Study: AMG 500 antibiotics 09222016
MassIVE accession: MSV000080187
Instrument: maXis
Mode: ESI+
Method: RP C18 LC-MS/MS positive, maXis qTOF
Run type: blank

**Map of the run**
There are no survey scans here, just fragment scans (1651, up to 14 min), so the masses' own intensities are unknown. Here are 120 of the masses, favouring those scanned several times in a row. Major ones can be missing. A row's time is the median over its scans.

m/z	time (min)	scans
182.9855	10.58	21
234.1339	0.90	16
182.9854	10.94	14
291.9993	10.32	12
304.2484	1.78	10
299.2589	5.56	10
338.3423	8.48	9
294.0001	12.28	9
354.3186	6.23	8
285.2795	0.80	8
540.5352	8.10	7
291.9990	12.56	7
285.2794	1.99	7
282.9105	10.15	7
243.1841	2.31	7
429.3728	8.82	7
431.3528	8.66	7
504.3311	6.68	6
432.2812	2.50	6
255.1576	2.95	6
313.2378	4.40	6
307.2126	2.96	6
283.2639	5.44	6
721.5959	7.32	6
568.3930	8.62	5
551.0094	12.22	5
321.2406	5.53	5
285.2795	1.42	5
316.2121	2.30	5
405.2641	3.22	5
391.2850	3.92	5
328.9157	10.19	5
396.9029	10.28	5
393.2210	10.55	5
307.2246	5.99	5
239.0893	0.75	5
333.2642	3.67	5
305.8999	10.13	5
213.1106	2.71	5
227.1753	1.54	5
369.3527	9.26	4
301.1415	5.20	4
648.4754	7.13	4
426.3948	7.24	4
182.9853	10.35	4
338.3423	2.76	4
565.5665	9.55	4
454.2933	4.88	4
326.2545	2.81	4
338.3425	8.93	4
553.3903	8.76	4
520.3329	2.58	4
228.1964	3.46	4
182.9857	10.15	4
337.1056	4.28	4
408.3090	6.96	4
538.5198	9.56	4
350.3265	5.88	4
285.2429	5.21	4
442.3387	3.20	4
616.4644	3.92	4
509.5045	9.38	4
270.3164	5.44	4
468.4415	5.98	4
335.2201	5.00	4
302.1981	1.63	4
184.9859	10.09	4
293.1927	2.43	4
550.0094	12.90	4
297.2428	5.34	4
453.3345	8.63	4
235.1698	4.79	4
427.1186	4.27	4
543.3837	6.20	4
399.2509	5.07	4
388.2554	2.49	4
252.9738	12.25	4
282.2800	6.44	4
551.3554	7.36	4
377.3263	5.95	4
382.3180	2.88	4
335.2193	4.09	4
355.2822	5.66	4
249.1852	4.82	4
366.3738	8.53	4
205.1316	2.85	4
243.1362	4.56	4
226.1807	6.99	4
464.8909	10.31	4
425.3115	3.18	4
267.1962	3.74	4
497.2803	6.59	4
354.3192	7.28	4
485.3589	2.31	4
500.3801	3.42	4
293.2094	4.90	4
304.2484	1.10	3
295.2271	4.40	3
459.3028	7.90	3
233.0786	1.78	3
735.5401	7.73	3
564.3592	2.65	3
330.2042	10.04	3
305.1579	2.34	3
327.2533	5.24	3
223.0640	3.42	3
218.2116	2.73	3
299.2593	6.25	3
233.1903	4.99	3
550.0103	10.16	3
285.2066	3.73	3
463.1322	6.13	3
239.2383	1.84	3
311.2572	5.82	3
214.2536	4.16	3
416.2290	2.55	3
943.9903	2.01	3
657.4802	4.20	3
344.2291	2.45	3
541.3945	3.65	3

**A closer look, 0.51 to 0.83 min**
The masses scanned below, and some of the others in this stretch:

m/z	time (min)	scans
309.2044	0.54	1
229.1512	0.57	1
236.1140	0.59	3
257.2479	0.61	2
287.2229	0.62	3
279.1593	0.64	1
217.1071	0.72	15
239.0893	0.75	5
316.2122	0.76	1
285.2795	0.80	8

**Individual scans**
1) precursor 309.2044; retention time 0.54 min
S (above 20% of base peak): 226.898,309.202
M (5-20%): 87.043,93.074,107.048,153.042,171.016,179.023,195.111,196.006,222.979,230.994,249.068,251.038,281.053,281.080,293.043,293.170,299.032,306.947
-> The ion is C16H30NaO4+. This ion alone may not settle the call. Some main peaks are unassigned, so the spectrum may be mixed.

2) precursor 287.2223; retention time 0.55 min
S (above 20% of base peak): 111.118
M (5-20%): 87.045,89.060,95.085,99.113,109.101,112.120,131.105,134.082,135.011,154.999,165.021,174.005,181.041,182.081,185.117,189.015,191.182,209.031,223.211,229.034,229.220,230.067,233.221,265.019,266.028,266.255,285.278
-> The ion is C16H31O4+. Confidence 0.98.
Possible structures for C16H30O4 [M+H]+ (probability): 2,2,4-Trimethyl-1,3-pentadienol diisobutyrate, CC(C)C(=O)OCC(C)(C)C(OC(=O)C(C)C)C(C)C 15% | 2,4,4-trimethylpentane-1,3-diyl bis(2-methylpropanoate), CC(C)C(=O)OCC(C)C(OC(=O)C(C)C)C(C)(C)C 7% | other 78%
Assigned peaks: 95.085 = C7H11+ | 109.101 = C8H13+ | 111.118 = C8H15+ | 185.117 = C10H17O3+

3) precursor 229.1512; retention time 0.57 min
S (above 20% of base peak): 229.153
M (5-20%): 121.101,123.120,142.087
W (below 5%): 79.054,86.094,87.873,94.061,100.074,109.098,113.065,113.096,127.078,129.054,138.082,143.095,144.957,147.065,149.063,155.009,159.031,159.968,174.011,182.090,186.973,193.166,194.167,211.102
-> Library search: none. Formula: undetermined.

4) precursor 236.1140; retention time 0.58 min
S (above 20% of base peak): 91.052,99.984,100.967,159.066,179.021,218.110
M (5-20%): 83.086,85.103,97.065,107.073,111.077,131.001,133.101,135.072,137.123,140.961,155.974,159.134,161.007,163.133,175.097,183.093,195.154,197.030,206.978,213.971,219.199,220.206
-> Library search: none. Formula: undetermined. Fragments with one fitting formula: 133.101 C10H13+, 97.065 C6H9O+.

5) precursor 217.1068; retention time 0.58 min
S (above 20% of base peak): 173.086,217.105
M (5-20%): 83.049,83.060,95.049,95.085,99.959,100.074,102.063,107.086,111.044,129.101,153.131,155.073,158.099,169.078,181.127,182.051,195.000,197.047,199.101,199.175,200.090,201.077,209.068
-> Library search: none. Formula: undetermined. Fragments with one fitting formula: 107.086 C8H11+, 95.085 C7H11+, 83.060 C4H7N2+, 83.049 C5H7O+.

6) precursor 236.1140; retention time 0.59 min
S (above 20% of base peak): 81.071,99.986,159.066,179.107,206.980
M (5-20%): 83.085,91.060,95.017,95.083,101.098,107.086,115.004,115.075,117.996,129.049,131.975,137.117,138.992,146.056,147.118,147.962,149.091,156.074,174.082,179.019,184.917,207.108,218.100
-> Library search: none. Formula: undetermined. Fragments with one fitting formula: 83.085 C6H11+.

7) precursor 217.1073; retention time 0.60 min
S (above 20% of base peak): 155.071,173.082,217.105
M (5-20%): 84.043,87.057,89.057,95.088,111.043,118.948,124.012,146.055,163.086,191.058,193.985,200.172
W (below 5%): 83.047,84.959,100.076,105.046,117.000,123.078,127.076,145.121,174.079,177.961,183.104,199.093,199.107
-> Best ion formula, uncertain: C9H14N4NaO+.

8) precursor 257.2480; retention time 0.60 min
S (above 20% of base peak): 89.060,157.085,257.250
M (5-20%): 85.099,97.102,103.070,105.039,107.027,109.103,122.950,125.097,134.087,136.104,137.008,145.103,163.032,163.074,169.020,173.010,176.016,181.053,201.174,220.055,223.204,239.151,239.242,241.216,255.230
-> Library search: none. Formula: undetermined. Fragments with one fitting formula: 97.102 C7H13+, 89.060 C4H9O2+. Possible markers: 89.060 (polyethylene glycol unit).

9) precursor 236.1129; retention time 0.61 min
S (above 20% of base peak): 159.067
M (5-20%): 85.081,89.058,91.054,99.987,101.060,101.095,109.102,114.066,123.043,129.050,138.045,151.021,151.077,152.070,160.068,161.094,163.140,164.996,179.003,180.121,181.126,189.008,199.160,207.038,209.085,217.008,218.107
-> Best ion formula, uncertain: C9H18NO6+. This ion alone may not settle the call. Some main peaks are unassigned, so the spectrum may be mixed.

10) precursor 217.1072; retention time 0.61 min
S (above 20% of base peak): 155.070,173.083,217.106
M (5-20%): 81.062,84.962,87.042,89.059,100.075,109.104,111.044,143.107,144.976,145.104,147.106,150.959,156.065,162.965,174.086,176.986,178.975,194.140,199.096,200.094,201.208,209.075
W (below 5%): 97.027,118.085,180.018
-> Best ion formula, uncertain: C10H17O5+.

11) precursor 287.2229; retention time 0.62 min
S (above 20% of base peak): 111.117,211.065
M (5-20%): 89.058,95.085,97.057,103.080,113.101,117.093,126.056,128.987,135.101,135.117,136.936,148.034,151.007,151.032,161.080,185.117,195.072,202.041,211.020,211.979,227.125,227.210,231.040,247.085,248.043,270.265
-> Best ion formula, uncertain: C16H31O4+. A better scan would help confirm this.

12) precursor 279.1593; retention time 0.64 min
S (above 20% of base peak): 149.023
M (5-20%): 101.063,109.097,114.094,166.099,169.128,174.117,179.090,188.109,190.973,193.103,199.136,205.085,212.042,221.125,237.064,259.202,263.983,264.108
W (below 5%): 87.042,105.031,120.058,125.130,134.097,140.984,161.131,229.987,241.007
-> Ion C16H23O4+, likely [M+H]+ of C16H22O4; structure open. Confidence 0.94. Likely class: Benzene and substituted derivatives.
Possible structures for C16H22O4 [M+H]+ (probability): Dibutyl phthalate, CCCCOC(=O)c1ccccc1C(=O)OCCCC 19% | Butyl isobutyl phthalate, CCCCOC(=O)c1ccccc1C(=O)OCC(C)C 10% | other 71%
Assigned peaks: 149.023 = C8H5O3+ | 166.099 = C10H14O2+• | 205.085 = C12H13O3+

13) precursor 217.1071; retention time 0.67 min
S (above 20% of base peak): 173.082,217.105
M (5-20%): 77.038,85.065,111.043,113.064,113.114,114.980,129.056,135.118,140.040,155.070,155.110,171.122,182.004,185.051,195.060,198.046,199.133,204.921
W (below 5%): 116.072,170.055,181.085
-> The ion is C10H17O5+. A better scan would help confirm this.

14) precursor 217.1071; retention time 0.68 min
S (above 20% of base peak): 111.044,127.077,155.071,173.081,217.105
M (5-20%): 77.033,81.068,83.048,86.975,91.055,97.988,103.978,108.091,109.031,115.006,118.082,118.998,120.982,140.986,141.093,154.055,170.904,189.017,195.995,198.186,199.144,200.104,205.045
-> Best ion formula, uncertain: C10H17O5+. Confidence 0.69.
Assigned peaks: 83.048 = C5H7O+ | 91.055 = C7H7+ | 111.044 = C6H7O2+ | 118.998 = C3H3O5+ | 155.071 = C8H11O3+ | 173.081 = C8H13O4+ | 217.105 = C10H17O5+ precursor

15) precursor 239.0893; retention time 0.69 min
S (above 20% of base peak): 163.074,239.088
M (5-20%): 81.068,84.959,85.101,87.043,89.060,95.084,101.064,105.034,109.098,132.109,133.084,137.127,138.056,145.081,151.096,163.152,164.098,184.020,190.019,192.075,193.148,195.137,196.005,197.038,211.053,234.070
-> Best ion formula, uncertain: C10H16NaO5+.

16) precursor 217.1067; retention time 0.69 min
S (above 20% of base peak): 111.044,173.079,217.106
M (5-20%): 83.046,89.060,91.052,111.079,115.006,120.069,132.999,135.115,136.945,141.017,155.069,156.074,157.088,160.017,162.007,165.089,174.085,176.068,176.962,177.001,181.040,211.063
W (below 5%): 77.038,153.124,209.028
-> The ion is C10H17O5+. A better scan would help confirm this.

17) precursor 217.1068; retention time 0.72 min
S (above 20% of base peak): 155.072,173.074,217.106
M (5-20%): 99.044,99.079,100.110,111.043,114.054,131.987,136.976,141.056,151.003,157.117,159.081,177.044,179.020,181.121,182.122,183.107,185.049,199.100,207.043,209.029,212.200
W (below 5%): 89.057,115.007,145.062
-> The ion is C10H17O5+. A better scan would help confirm this.

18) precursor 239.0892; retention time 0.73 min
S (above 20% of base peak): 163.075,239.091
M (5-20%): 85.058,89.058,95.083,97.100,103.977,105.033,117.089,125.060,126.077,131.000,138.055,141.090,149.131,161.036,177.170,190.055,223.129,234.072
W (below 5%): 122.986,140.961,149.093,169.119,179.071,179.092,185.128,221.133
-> The ion is C10H16NaO5+. This ion alone may not settle the call.

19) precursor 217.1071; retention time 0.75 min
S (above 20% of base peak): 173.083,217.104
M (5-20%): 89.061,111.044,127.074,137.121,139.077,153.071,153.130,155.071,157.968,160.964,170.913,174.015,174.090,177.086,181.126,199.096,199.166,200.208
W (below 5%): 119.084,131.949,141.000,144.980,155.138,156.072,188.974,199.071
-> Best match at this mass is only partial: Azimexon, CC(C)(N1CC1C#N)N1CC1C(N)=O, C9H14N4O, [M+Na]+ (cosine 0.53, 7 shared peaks). Formula: undetermined. Precursor loses H2O to 199.096. Fragments with one fitting formula: 155.071 C8H11O3+.

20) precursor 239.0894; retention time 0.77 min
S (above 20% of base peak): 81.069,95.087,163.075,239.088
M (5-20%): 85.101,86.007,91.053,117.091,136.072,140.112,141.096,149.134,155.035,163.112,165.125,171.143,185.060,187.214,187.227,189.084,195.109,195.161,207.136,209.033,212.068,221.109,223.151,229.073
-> The ion is C10H16NaO5+. This ion alone may not settle the call.

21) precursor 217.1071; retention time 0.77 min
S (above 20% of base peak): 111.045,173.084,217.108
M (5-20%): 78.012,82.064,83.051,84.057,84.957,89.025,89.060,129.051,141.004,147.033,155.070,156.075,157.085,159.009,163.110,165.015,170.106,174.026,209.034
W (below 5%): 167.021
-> The ion is C10H17O5+. This ion alone may not settle the call.

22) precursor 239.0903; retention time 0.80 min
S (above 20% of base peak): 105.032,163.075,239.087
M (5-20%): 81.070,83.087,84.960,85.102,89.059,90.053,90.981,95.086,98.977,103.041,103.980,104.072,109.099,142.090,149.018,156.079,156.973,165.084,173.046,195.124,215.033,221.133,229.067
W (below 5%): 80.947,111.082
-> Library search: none. Formula: undetermined. Fragments with one fitting formula: 95.086 C7H11+, 85.102 C6H13+, 81.070 C6H9+.

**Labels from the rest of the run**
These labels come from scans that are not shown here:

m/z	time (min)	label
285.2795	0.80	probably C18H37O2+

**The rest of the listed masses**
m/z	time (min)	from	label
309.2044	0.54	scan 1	probably C16H30NaO4+ (the spectrum may be mixed)
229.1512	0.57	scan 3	unknown
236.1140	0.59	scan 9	tentatively C9H18NO6+ (the spectrum may be mixed)
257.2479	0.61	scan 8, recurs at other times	unknown (perhaps background, or a peak's tail)
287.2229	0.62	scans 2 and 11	C16H31O4+
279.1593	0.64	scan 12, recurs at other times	probably C16H22O4 [M+H]+ (perhaps background, or a peak's tail)
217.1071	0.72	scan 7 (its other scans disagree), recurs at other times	tentatively C9H14N4NaO+ (perhaps background, or a peak's tail)
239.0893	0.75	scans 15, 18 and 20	tentatively C10H16NaO5+
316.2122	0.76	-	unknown